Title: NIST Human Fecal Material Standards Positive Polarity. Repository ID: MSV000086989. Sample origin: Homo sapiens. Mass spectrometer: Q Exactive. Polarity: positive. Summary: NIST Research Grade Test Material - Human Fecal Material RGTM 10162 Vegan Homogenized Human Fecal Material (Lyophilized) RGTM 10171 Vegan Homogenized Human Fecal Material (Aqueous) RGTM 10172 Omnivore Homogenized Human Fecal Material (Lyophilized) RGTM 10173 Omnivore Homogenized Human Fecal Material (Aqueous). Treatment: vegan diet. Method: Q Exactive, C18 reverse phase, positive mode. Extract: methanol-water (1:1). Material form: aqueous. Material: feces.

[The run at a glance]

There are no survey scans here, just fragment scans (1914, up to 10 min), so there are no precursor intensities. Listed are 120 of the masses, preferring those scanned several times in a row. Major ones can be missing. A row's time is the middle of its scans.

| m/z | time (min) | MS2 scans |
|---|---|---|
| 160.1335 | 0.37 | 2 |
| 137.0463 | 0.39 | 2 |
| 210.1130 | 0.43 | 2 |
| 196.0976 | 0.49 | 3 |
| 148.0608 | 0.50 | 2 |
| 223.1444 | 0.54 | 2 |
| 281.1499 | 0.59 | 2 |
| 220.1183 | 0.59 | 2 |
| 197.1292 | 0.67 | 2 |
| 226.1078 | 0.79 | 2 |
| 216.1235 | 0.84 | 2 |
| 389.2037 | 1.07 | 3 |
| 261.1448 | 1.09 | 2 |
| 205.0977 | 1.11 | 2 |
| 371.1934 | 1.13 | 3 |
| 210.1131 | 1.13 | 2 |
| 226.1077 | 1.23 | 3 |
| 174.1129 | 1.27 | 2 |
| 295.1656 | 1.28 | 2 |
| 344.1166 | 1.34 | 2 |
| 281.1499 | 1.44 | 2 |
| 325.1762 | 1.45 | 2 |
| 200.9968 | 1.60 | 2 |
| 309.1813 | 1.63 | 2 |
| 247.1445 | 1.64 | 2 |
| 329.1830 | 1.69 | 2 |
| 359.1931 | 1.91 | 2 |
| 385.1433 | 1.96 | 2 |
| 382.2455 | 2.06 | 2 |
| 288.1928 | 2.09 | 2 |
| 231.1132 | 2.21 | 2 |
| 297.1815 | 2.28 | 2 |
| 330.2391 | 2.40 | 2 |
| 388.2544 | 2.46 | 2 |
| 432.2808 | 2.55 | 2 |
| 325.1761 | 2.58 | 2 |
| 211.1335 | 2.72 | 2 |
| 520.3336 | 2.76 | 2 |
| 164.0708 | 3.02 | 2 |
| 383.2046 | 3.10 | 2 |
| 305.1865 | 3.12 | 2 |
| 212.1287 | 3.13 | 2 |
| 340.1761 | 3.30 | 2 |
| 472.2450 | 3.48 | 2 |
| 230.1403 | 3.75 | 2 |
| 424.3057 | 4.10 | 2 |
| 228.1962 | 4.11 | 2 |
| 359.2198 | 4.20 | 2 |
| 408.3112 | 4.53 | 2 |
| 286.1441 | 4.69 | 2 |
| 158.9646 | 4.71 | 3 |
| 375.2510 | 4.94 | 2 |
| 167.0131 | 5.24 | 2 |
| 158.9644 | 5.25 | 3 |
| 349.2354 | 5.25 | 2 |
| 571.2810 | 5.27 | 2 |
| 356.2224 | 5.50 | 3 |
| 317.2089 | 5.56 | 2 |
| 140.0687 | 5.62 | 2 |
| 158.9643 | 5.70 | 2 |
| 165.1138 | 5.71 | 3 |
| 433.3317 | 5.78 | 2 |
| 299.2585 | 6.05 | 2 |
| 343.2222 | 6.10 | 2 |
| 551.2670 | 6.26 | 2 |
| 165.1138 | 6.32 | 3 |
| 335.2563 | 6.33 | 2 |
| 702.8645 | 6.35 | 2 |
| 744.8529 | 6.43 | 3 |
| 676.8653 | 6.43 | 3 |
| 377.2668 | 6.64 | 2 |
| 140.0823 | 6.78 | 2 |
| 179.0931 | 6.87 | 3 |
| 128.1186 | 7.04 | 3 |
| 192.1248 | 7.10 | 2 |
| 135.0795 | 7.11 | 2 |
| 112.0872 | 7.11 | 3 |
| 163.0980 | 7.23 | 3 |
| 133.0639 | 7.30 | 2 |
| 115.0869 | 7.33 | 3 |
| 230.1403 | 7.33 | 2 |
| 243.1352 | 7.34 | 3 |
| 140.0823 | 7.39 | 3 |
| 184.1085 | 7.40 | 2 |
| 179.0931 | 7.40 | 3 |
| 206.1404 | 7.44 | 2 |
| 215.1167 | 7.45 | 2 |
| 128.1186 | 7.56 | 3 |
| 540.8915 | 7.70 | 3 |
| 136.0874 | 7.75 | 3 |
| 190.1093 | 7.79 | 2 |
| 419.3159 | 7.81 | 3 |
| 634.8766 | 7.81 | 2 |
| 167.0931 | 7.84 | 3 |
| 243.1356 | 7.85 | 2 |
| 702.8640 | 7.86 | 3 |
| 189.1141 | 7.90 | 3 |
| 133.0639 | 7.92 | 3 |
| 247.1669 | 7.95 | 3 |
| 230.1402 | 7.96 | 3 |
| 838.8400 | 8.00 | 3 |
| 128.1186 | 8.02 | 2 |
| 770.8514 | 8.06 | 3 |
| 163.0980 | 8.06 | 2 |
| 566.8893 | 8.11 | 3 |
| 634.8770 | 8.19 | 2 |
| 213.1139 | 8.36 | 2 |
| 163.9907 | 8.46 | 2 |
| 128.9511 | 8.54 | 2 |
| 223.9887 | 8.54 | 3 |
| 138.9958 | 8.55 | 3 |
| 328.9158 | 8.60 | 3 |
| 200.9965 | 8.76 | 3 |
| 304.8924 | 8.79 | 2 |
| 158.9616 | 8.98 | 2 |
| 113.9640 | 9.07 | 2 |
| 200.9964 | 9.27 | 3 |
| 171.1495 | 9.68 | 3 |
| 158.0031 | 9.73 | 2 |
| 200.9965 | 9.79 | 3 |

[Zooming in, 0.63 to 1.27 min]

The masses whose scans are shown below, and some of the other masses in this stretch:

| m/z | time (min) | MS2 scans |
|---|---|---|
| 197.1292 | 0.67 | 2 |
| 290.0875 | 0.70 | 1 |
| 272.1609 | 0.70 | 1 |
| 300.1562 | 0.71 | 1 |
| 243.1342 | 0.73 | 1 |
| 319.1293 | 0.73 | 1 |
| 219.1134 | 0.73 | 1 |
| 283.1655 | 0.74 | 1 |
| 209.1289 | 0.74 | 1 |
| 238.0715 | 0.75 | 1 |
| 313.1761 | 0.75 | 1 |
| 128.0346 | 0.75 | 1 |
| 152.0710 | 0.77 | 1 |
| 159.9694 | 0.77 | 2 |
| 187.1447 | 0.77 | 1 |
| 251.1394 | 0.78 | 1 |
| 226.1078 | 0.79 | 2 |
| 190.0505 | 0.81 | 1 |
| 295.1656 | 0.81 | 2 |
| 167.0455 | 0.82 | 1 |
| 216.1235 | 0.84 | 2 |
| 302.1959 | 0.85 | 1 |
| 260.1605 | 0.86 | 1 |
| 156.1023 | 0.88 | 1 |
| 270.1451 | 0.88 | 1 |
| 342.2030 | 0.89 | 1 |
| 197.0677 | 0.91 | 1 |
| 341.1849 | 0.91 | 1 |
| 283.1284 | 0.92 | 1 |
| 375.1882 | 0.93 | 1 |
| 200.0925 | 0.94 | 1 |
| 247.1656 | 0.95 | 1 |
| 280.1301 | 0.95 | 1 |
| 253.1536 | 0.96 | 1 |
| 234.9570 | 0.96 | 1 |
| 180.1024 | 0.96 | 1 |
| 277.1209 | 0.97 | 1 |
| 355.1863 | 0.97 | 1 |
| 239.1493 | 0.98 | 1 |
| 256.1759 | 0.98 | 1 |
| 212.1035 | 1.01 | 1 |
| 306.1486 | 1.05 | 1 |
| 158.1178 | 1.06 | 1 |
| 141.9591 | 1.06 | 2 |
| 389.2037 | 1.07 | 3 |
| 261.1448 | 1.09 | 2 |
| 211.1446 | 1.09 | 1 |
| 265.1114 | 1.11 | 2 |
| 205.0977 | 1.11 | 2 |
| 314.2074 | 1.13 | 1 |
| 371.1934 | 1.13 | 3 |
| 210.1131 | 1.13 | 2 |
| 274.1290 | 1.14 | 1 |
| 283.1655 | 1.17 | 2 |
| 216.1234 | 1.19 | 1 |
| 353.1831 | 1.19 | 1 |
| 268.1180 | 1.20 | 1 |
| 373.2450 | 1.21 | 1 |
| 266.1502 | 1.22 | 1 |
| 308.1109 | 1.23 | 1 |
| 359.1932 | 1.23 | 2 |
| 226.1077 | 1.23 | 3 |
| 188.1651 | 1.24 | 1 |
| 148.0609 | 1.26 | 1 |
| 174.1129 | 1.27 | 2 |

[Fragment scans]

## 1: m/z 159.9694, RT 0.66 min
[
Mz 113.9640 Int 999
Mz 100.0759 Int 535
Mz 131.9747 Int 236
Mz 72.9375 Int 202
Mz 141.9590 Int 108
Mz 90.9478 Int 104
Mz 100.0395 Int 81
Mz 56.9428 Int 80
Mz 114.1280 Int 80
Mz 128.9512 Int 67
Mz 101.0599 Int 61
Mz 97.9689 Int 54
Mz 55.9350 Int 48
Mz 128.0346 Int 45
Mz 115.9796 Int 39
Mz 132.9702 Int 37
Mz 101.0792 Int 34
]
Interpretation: Reads as inorganic or metal-containing ion.

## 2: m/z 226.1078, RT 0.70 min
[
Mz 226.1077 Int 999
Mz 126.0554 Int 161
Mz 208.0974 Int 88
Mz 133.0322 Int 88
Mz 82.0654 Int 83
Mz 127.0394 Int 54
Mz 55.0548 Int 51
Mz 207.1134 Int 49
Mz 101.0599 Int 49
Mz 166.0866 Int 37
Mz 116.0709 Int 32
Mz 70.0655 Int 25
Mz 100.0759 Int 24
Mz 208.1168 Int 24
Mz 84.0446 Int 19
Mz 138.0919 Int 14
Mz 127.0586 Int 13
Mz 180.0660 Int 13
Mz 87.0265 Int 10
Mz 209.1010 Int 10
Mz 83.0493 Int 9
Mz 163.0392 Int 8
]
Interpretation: C11H16NO4+; most likely C11H15NO4 as [M+H]+. No structure assigned.
Peaks:
- 55.0548 C4H7+
- 70.0655 C4H8N+
- 82.0654 C5H8N+
- 83.0493 C5H7O+
- 84.0446 C4H6NO+
- 100.0759 C5H10NO+
- 101.0599 C5H9O2+
- 116.0709 C5H10NO2+
- 126.0554 C6H8NO2+
- 127.0394 C6H7O3+ (C5H9NO lost)
- 138.0919 C8H12NO+ (C3H4O3 lost)
- 163.0392 C9H7O3+
- 166.0866 C9H12NO2+ (C2H4O2 lost)
- 180.0660 C9H10NO3+ (C2H6O lost)
- 208.0974 C11H14NO3+ (H2O lost)
- 226.1077 C11H16NO4+ (precursor)

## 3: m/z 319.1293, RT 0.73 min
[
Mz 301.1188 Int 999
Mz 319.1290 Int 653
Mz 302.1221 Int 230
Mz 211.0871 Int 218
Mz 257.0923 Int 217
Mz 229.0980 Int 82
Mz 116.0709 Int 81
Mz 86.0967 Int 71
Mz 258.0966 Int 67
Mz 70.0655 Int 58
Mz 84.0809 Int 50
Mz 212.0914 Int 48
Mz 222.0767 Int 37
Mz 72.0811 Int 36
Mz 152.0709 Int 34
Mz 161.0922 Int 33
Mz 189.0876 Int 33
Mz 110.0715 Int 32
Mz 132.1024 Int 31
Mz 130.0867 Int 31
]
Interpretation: C16H19N2O5+; most likely C16H18N2O5 as [M+H]+. No structure assigned. A better scan would help confirm this.
Candidates for C16H18N2O5 [M+H]+, with the chance of each:
- 1-(9H-pyrido[3,4-b]indol-1-yl)pentane-1,2,3,4,5-pentol, OCC(O)C(O)C(O)C(O)c1nccc2c1[nH]c1ccccc12 (in silico) 0.08
- OCc1cc2c([nH]c3ccccc32)c(C(O)C(O)C(O)CO)n1 0.04
- 1-(1H-perimidin-2-yl)pentane-1,2,3,4,5-pentol, OCC(O)C(O)C(O)C(O)C1=Nc2cccc3cccc(c23)N1 0.03
- something else 0.85
Peaks:
- 70.0655 C4H8N+
- 84.0809 C5H10N+
- 86.0967 C5H12N+
- 116.0709 C5H10NO2+
- 211.0871 C13H11N2O+
- 229.0980 C13H13N2O2+ (C3H6O3 lost)
- 257.0923 C14H13N2O3+ (C2H6O2 lost)
- 301.1188 C16H17N2O4+ (H2O lost)
- 319.1290 C16H19N2O5+ (precursor)

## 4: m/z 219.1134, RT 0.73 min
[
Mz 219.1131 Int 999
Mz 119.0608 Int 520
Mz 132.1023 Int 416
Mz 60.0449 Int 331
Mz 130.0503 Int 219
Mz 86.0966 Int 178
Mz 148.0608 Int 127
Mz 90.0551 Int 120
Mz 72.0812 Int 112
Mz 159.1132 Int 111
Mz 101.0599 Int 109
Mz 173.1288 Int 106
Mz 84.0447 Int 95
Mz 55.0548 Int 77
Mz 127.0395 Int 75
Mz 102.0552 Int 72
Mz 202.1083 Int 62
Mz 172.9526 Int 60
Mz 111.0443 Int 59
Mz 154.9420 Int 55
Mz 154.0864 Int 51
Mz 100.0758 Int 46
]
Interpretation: Ion formula probably C12H15N2O2+.
Candidates for C12H14N2O2 [M+H]+, with the chance of each:
- 5-(benzimidazol-1-yl)pentanoic acid, O=C(O)CCCCn1cnc2ccccc21 0.11
- something else 0.89
Peaks:
- 55.0548 C4H7+
- 60.0449 C2H6NO+
- 72.0812 C4H10N+
- 84.0447 C4H6NO+
- 90.0551 C3H8NO2+
- 100.0758 C5H10NO+
- 101.0599 C5H9O2+
- 102.0552 C4H8NO2+
- 111.0443 C6H7O2+
- 119.0608 C7H7N2+
- 154.0864 C8H12NO2+ (C4H3N lost)
- 219.1131 C12H15N2O2+ (precursor)

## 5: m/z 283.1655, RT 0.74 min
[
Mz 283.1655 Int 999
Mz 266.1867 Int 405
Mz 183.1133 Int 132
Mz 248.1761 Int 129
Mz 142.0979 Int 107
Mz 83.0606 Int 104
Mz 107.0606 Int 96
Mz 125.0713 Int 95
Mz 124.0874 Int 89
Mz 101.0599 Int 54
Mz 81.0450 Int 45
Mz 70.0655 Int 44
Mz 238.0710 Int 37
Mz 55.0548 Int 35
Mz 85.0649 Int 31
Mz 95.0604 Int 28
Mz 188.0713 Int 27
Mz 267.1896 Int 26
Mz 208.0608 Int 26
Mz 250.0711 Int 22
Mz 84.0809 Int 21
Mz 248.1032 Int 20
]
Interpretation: Ion formula probably C14H23N2O4+. Another ion of the same compound would help confirm this.

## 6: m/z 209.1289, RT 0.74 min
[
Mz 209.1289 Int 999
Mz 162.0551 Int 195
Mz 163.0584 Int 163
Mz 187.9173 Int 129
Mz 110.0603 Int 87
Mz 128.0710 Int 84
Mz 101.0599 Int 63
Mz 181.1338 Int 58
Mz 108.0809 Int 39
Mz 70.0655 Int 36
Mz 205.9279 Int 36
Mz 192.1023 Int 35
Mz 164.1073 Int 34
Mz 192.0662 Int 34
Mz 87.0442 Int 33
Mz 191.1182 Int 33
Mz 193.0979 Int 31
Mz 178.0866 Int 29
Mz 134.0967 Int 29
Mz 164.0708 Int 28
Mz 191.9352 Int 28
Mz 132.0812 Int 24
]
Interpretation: The ion is C11H17N2O2+. A better scan would help confirm this.
Peaks:
- 70.0655 C4H8N+
- 87.0442 C4H7O2+
- 101.0599 C5H9O2+
- 108.0809 C7H10N+
- 110.0603 C6H8NO+ (C5H9NO lost)
- 128.0710 C6H10NO2+ (C5H7N lost)
- 132.0812 C9H10N+ (C2H7NO2 lost)
- 134.0967 C9H12N+ (C2H5NO2 lost)
- 164.0708 C9H10NO2+ (C2H7N lost)
- 164.1073 C10H14NO+ (CH3NO lost)
- 178.0866 C10H12NO2+ (CH5N lost)
- 181.1338 C10H17N2O+ (CO lost)
- 191.1182 C11H15N2O+ (H2O lost)
- 192.1023 C11H14NO2+ (NH3 lost)
- 193.0979 C10H13N2O2+ (CH4 lost)
- 209.1289 C11H17N2O2+ (precursor)

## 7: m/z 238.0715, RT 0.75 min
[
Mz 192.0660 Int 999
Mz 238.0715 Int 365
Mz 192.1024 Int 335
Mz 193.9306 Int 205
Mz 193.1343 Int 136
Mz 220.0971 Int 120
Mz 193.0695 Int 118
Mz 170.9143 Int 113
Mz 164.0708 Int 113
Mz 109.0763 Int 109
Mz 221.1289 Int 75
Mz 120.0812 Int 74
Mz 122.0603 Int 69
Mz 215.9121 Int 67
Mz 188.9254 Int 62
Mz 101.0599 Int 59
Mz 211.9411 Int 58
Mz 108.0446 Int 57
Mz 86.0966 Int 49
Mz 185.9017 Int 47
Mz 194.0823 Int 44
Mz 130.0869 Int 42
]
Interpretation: C11H12NO5+; most likely C11H11NO5 as [M+H]+. No structure assigned.

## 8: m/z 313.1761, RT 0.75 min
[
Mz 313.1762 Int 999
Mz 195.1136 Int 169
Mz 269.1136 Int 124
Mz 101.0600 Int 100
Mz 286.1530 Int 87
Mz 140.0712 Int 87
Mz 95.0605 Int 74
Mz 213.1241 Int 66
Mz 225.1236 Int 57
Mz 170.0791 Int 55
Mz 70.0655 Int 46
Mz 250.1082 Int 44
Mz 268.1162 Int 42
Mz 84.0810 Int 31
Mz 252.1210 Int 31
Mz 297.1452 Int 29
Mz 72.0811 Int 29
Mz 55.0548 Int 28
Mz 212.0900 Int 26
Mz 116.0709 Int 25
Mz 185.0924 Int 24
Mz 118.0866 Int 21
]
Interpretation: Ion formula probably C15H25N2O5+. A better scan would help confirm this.
Peaks:
- 55.0548 C4H7+
- 70.0655 C4H8N+
- 72.0811 C4H10N+
- 84.0810 C5H10N+
- 95.0605 C5H7N2+
- 101.0600 C5H9O2+
- 116.0709 C5H10NO2+
- 118.0866 C5H12NO2+
- 140.0712 C7H10NO2+
- 185.0924 C8H13N2O3+
- 195.1136 C10H15N2O2+
- 213.1241 C10H17N2O3+
- 225.1236 C11H17N2O3+ (C4H8O2 lost)
- 250.1082 C13H16NO4+
- 269.1136 C12H17N2O5+ (C3H8 lost)
- 286.1530 C13H22N2O5+•
- 297.1452 C14H21N2O5+ (CH4 lost)
- 313.1762 C15H25N2O5+ (precursor)

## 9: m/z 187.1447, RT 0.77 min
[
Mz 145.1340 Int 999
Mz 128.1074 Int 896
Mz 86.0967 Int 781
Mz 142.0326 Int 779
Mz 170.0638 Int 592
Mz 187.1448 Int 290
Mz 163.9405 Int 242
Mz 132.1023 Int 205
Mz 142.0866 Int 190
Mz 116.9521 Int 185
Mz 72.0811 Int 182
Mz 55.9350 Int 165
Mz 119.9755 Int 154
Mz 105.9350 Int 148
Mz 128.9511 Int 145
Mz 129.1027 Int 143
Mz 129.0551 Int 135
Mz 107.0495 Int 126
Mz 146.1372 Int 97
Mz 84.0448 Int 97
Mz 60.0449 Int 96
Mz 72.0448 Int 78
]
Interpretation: Best structure, with high confidence: N-(5-acetamidopentyl)acetamide, CC(=O)NCCCCCNC(C)=O (C9H18N2O2, [M+H]+). Class: Carboxylic acids and derivatives.
Candidates for C9H18N2O2 [M+H]+, with the chance of each:
- N-(5-acetamidopentyl)acetamide, CC(=O)NCCCCCNC(C)=O 0.92
- something else 0.08
Peaks:
- 60.0449 C2H6NO+
- 72.0448 C3H6NO+
- 72.0811 C4H10N+
- 84.0448 C4H6NO+
- 86.0967 C5H12N+
- 128.1074 C7H14NO+ (C2H5NO lost)
- 129.1027 C6H13N2O+ (C3H6O lost)
- 132.1023 C6H14NO2+ (C3H5N lost)
- 142.0866 C7H12NO2+ (C2H7N lost)
- 145.1340 C7H17N2O+ (C2H2O lost)
- 187.1448 C9H19N2O2+ (precursor)

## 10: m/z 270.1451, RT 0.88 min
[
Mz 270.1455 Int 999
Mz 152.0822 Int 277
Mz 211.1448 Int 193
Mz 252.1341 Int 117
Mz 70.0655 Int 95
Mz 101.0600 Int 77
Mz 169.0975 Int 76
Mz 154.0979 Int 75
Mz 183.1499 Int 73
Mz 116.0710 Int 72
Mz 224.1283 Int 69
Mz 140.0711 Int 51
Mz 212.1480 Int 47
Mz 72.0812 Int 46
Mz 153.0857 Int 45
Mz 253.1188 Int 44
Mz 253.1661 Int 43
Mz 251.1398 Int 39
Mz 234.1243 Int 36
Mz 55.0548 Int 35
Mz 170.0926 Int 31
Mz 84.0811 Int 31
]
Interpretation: Ion formula probably C12H20N3O4+.
Peaks:
- 55.0548 C4H7+
- 70.0655 C4H8N+
- 72.0812 C4H10N+
- 84.0811 C5H10N+
- 101.0600 C5H9O2+
- 116.0710 C5H10NO2+
- 140.0711 C7H10NO2+
- 152.0822 C7H10N3O+
- 154.0979 C7H12N3O+
- 169.0975 C8H13N2O2+
- 170.0926 C7H12N3O2+
- 183.1499 C10H19N2O+ (C2HNO3 lost)
- 211.1448 C11H19N2O2+ (CHNO2 lost)
- 234.1243 C12H16N3O2+ (2 H2O lost)
- 252.1341 C12H18N3O3+ (H2O lost)
- 253.1188 C12H17N2O4+ (NH3 lost)
- 270.1455 C12H20N3O4+ (precursor)

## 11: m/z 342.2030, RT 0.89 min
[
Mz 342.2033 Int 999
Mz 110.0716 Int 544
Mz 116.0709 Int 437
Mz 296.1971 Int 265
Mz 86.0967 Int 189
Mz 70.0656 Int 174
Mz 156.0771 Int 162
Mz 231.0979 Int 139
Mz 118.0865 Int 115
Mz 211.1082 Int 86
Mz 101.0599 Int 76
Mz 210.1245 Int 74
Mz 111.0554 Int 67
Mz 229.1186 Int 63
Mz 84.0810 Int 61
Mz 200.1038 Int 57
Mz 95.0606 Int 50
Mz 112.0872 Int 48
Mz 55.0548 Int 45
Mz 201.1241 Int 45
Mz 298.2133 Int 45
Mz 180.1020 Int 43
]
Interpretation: C16H28N3O5+; most likely C16H27N3O5 as [M+H]+. No structure assigned.
Peaks:
- 55.0548 C4H7+
- 70.0656 C4H8N+
- 84.0810 C5H10N+
- 86.0967 C5H12N+
- 95.0606 C5H7N2+
- 101.0599 C5H9O2+
- 110.0716 C5H8N3+
- 111.0554 C5H7N2O+
- 112.0872 C5H10N3+
- 116.0709 C5H10NO2+
- 118.0865 C5H12NO2+
- 156.0771 C6H10N3O2+
- 180.1020 C10H14NO2+
- 200.1038 C8H14N3O3+
- 201.1241 C9H17N2O3+
- 210.1245 C10H16N3O2+
- 211.1082 C10H15N2O3+
- 229.1186 C10H17N2O4+
- 231.0979 C9H15N2O5+
- 296.1971 C15H26N3O3+ (CH2O2 lost)
- 298.2133 C15H28N3O3+ (CO2 lost)
- 342.2033 C16H28N3O5+ (precursor)

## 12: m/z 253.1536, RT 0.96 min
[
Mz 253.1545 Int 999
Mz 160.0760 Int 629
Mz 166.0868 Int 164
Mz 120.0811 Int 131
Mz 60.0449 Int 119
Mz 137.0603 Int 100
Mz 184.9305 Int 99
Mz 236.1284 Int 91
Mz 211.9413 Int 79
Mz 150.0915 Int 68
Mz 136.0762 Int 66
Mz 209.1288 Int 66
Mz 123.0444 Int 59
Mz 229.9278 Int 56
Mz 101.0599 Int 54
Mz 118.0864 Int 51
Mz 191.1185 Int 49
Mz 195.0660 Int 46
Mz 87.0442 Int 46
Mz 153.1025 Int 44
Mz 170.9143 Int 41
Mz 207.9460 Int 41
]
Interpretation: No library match. Formula: undetermined. Mass differences fit NH3 to 236.1284. Low-mass fragments fit 166.0868 C9H12NO2+, 153.1025 C8H13N2O+, 150.0915 C9H12NO+, 137.0603 C8H9O2+, 136.0762 C8H10NO+, 123.0444 C7H7O2+, 120.0811 C8H10N+, 118.0864 C5H12NO2+, 101.0599 C5H9O2+, 87.0442 C4H7O2+, 60.0449 C2H6NO+.

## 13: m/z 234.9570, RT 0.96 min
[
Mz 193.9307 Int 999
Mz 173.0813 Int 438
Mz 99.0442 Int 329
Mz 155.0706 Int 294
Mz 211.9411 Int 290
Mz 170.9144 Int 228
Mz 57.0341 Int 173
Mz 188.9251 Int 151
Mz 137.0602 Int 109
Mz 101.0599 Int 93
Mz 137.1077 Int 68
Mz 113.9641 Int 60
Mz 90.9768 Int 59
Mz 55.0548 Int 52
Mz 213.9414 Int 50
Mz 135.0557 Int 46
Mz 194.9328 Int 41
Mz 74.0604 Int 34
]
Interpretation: Reads as inorganic or metal-containing ion. A better scan would help confirm this.

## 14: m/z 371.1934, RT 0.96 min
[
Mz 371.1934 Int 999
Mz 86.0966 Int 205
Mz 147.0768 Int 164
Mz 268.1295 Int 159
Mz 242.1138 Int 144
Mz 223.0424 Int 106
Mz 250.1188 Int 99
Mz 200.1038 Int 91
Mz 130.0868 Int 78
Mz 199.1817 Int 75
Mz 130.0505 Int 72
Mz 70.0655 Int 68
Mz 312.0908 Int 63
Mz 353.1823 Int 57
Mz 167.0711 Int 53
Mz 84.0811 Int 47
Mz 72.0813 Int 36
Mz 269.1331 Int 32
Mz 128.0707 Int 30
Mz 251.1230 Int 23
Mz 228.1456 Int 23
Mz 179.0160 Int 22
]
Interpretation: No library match. Tentative formulas, best first: C16H27N4O6+, score 0.28. Mass differences fit H2O to 353.1823. Low-mass fragments fit 167.0711 C9H11O3+, 147.0768 C5H11N2O3+, 130.0868 C6H12NO2+, 130.0505 C5H8NO3+, 128.0707 C6H10NO2+, 86.0966 C5H12N+, 84.0811 C5H10N+, 72.0813 C4H10N+, 70.0655 C4H8N+.

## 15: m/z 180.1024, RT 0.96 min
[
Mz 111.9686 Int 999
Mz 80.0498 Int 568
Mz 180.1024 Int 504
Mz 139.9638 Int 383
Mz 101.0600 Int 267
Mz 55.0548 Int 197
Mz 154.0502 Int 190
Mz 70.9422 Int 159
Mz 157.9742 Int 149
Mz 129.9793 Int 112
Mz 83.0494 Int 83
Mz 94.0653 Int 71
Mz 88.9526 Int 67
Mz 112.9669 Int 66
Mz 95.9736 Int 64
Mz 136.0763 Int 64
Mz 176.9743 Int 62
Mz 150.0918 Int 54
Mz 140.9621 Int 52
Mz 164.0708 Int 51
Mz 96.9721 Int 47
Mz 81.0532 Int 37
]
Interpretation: Ion formula probably C10H14NO2+. A better scan would help confirm this. Some main peaks are unassigned, so the spectrum may be mixed.

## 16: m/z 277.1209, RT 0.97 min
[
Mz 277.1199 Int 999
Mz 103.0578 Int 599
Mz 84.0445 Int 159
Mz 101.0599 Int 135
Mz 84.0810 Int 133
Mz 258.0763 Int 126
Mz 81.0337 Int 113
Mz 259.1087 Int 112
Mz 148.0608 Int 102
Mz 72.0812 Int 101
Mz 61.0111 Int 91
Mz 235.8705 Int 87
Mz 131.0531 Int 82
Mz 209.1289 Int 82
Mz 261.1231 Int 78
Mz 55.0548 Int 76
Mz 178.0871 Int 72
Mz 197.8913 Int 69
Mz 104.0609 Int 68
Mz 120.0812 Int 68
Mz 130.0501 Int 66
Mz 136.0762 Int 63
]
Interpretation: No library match. Formula: undetermined. Low-mass fragments fit 148.0608 C5H10NO4+, 130.0501 C5H8NO3+, 120.0812 C8H10N+, 101.0599 C5H9O2+, 84.0810 C5H10N+, 84.0445 C4H6NO+, 81.0337 C5H5O+, 72.0812 C4H10N+, 55.0548 C4H7+.

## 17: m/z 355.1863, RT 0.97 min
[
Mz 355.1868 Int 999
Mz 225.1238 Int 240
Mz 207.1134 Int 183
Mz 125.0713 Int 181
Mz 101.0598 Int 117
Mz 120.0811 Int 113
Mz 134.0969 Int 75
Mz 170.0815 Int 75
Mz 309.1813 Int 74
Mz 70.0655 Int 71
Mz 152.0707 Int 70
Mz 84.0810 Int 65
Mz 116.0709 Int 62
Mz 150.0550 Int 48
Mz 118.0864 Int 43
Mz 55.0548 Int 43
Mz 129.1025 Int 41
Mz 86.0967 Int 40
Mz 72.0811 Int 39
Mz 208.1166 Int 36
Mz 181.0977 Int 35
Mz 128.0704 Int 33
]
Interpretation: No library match. Tentative formulas, best first: C17H27N2O6+, score 0.83. Top candidate: [M+H]+ of C17H26N2O6. Under C17H27N2O6+: peaks explained: 309.1813 C16H25N2O4+, 225.1238 C11H17N2O3+, 207.1134 C11H15N2O2+, 181.0977 C9H13N2O2+, 170.0815 C8H12NO3+, 152.0707 C8H10NO2+, 150.0550 C8H8NO2+, 134.0969 C9H12N+, 129.1025 C6H13N2O+, 128.0704 C6H10NO2+, 125.0713 C6H9N2O+, 120.0811 C8H10N+, 118.0864 C5H12NO2+, 116.0709 C5H10NO2+, 101.0598 C5H9O2+, 86.0967 C5H12N+, 84.0810 C5H10N+, 72.0811 C4H10N+, 70.0655 C4H8N+, 55.0548 C4H7+. Mass differences fit CH2O2 to 309.1813.

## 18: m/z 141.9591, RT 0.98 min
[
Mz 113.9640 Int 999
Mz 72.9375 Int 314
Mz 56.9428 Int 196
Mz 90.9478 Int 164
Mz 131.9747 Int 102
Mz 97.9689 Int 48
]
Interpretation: Reads as inorganic or metal-containing ion.

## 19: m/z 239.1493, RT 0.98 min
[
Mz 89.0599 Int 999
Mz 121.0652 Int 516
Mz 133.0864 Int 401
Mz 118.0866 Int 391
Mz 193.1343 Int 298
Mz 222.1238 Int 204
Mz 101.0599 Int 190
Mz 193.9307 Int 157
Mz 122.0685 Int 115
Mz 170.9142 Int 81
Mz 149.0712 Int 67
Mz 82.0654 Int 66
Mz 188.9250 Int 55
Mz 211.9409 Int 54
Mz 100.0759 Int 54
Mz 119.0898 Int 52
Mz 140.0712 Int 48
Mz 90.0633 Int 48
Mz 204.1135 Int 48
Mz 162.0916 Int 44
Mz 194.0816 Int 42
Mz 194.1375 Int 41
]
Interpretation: Tentatively pentaethylene glycol, OCCOCCOCCOCCOCCO or a related isomer (C10H22O6, [M+H]+).
Candidates for C10H22O6 [M+H]+, with the chance of each:
- pentaethylene glycol, OCCOCCOCCOCCOCCO 0.45
- something else 0.55
Peaks:
- 89.0599 C4H9O2+
- 101.0599 C5H9O2+
- 121.0652 C8H9O+
- 133.0864 C6H13O3+

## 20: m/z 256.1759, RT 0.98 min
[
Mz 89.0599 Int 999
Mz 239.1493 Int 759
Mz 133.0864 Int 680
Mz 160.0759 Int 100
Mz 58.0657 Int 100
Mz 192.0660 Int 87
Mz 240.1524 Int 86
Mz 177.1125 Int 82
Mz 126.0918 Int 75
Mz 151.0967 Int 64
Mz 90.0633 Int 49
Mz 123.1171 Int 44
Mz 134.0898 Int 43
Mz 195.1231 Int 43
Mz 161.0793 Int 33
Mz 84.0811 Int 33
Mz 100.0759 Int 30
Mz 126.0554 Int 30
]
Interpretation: Elutes with scan 19, and the two masses fit one molecule, C10H22O6, as [M+H]+ there and [M+NH4]+ here. [M+NH4]+ of C10H22O6, probably pentaethylene glycol, OCCOCCOCCOCCOCCO.
Candidates for C10H22O6 [M+NH4]+, with the chance of each:
- pentaethylene glycol, OCCOCCOCCOCCOCCO 0.88
- something else 0.12
Peaks:
- 89.0599 C4H9O2+
- 123.1171 C9H15+
- 133.0864 C6H13O3+
- 151.0967 C6H15O4+
- 177.1125 C8H17O4+
- 195.1231 C8H19O5+ (C2H7NO lost)
- 239.1493 C10H23O6+ (NH3 lost)

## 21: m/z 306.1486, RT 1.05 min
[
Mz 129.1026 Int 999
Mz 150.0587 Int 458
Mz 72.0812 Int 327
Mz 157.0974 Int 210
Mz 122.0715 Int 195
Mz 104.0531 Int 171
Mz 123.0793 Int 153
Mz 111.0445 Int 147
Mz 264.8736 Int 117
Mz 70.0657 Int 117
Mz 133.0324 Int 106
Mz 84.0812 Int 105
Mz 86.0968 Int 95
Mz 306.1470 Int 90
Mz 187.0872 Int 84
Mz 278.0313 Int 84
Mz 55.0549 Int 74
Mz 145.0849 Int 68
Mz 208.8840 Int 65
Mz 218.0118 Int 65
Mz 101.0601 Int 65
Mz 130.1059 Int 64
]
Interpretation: C12H24N3O4S+; most likely C12H23N3O4S as [M+H]+. No structure assigned.
Candidates for C12H23N3O4S [M+H]+, with the chance of each:
- Gly-Val-Met, CSCCC(NC(=O)C(NC(=O)CN)C(C)C)C(=O)O 0.33
- something else 0.67
Peaks:
- 55.0549 C4H7+
- 70.0657 C4H8N+
- 72.0812 C4H10N+
- 84.0812 C5H10N+
- 86.0968 C5H12N+
- 101.0601 C5H9O2+
- 104.0531 C4H10NS+
- 111.0445 C6H7O2+
- 122.0715 C6H8N3+
- 123.0793 C6H9N3+•
- 129.1026 C6H13N2O+
- 133.0324 C5H9O2S+
- 150.0587 C5H12NO2S+
- 157.0974 C7H13N2O2+
- 187.0872 C11H11N2O+
- 306.1470 C12H24N3O4S+ (precursor)

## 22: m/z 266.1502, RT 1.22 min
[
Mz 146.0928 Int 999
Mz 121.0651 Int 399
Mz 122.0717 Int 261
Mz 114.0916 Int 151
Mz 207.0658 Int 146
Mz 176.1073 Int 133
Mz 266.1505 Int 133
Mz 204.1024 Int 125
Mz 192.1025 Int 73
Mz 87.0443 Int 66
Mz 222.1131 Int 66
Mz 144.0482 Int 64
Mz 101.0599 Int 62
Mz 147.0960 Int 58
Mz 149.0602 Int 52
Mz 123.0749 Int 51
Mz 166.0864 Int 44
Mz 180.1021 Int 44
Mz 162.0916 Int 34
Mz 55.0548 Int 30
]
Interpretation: Ion formula probably C13H20N3O3+.
Peaks:
- 87.0443 C4H7O2+
- 101.0599 C5H9O2+
- 114.0916 C6H12NO+
- 121.0651 C8H9O+
- 122.0717 C6H8N3+
- 146.0928 C5H12N3O2+
- 149.0602 C9H9O2+
- 166.0864 C9H12NO2+
- 176.1073 C11H14NO+ (C2H6N2O2 lost)
- 180.1021 C10H14NO2+ (C3H6N2O lost)
- 192.1025 C11H14NO2+ (C2H6N2O lost)
- 204.1024 C12H14NO2+ (CH6N2O lost)
- 222.1131 C12H16NO3+ (CH4N2 lost)
- 266.1505 C13H20N3O3+ (precursor)

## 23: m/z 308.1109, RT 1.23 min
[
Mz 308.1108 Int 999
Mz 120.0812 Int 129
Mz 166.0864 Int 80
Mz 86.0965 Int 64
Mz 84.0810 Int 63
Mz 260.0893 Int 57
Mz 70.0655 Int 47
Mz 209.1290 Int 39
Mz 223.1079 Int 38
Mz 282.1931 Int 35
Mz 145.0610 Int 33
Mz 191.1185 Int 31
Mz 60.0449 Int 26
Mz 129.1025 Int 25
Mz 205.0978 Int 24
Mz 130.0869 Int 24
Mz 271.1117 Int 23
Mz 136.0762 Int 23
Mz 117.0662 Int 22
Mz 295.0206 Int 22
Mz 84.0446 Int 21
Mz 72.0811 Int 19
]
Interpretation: The ion is C13H19NNaO6+. Another ion of the same compound would help confirm this.
Peaks:
- 60.0449 C2H6NO+
- 70.0655 C4H8N+
- 72.0811 C4H10N+
- 84.0446 C4H6NO+
- 84.0810 C5H10N+
- 86.0965 C5H12N+
- 120.0812 C8H10N+
- 130.0869 C6H12NO2+
- 136.0762 C8H10NO+
- 166.0864 C9H12NO2+
- 260.0893 C12H15NNaO4+ (CH4O2 lost)
- 308.1108 C13H19NNaO6+ (precursor)

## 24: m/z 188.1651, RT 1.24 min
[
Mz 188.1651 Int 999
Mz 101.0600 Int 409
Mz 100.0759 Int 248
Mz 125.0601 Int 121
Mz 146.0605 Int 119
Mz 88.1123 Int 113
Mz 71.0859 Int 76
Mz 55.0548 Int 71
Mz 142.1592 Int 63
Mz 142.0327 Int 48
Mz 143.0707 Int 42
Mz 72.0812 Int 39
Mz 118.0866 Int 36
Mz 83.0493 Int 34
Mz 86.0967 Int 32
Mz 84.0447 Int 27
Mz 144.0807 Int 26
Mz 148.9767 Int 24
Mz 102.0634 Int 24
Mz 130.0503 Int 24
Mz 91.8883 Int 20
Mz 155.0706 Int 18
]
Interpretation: C10H22NO2+; most likely C10H21NO2 as [M+H]+. No structure assigned.
Candidates for C10H21NO2 [M+H]+, with the chance of each:
- 5-(pentan-2-ylamino)pentanoic acid, CCCC(C)NCCCCC(=O)O 0.05
- 3-methyl-2-(pentan-2-ylamino)butanoic acid, CCCC(C)NC(C(=O)O)C(C)C 0.05
- something else 0.90
Peaks:
- 55.0548 C4H7+
- 71.0859 C5H11+
- 72.0812 C4H10N+
- 83.0493 C5H7O+
- 84.0447 C4H6NO+
- 86.0967 C5H12N+
- 88.1123 C5H14N+
- 100.0759 C5H10NO+ (C5H12O lost)
- 101.0600 C5H9O2+ (C5H13N lost)
- 118.0866 C5H12NO2+ (C5H10 lost)
- 142.1592 C9H20N+ (CH2O2 lost)
- 188.1651 C10H22NO2+ (precursor)

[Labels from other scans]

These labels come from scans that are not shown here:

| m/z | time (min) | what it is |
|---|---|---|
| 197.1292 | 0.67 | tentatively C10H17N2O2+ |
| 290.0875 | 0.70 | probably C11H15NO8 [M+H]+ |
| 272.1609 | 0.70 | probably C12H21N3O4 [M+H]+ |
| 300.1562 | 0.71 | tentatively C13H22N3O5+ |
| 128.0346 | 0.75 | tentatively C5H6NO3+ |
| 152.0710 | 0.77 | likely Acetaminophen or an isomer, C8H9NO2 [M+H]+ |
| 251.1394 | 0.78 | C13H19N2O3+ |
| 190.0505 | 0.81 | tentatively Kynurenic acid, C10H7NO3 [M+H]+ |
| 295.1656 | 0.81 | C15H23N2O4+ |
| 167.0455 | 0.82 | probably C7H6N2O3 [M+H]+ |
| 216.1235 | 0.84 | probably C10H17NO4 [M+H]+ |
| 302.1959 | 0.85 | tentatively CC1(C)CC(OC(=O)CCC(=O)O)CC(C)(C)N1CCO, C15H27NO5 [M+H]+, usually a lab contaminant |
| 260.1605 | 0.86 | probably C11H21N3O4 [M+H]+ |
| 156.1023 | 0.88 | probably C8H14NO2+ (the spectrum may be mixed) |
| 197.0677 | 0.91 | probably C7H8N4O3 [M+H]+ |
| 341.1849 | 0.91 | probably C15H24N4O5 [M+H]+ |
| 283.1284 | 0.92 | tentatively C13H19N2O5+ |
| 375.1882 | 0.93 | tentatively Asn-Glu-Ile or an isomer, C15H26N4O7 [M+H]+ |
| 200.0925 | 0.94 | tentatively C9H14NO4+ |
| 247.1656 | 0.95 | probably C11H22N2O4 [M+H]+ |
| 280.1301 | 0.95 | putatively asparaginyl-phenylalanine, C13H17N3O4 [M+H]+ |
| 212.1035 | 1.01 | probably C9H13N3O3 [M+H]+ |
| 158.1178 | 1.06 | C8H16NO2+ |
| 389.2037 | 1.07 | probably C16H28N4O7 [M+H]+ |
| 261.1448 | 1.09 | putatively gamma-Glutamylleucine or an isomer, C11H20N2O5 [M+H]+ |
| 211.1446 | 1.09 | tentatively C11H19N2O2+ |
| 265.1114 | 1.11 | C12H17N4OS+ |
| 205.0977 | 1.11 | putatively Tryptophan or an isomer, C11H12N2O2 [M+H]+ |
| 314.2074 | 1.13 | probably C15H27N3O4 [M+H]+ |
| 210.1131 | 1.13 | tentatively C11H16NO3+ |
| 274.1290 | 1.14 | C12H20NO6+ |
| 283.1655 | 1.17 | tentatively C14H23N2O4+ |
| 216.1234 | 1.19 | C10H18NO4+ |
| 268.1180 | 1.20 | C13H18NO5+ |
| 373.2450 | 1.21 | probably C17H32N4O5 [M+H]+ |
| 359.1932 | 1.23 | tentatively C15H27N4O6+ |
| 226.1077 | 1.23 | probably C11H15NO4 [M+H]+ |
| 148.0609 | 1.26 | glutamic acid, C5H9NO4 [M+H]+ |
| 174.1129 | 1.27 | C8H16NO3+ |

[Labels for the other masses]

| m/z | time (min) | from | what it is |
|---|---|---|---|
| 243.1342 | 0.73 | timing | probably [M+NH4]+ of the molecule that gives 226.1078 (C11H15NO4) |
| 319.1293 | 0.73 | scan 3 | probably C16H18N2O5 [M+H]+ |
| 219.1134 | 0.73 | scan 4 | tentatively C12H15N2O2+ |
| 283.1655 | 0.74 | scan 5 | tentatively C14H23N2O4+ |
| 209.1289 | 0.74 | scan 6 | probably C11H17N2O2+ |
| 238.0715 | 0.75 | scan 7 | probably C11H11NO5 [M+H]+ |
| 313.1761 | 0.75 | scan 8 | tentatively C15H25N2O5+ |
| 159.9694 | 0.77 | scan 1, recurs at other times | probably an inorganic or metal-containing ion (perhaps background, or a peak's tail) |
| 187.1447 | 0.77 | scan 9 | N-(5-acetamidopentyl)acetamide, C9H18N2O2 [M+H]+ |
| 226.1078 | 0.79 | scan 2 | probably C11H15NO4 [M+H]+ |
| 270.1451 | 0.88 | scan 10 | tentatively C12H20N3O4+ |
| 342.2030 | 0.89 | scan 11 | probably C16H27N3O5 [M+H]+ |
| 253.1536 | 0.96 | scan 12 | not assigned |
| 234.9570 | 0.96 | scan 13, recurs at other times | probably an inorganic or metal-containing ion (perhaps background, or a peak's tail) |
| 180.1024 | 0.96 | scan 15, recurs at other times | tentatively C10H14NO2+ (the spectrum may be mixed) (perhaps background, or a peak's tail) |
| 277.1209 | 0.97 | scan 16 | not assigned |
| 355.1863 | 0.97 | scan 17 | not assigned |
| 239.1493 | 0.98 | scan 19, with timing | probably [M+H]+ of the molecule that gives 256.1759 (likely pentaethylene glycol), usually a lab contaminant |
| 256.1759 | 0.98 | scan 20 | likely pentaethylene glycol, C10H22O6 [M+NH4]+, usually a lab contaminant |
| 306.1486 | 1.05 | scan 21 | probably C12H23N3O4S [M+H]+ |
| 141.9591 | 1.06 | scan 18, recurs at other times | probably an inorganic or metal-containing ion (perhaps background, or a peak's tail) |
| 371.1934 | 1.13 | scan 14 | not assigned |
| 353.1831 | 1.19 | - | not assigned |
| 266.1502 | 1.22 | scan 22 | tentatively C13H20N3O3+ |
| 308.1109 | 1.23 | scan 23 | probably C13H19NNaO6+ |
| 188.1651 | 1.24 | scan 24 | probably C10H21NO2 [M+H]+ |

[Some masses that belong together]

- At 0.79 min, 2 masses probably come from one molecule, C11H15NO4: 226.1078 [M+H]+ and 243.1342 [M+NH4]+.
- At 0.98 min, 2 masses probably come from one molecule, likely pentaethylene glycol (C10H22O6), usually a lab contaminant: 256.1759 [M+NH4]+ and 239.1493 [M+H]+.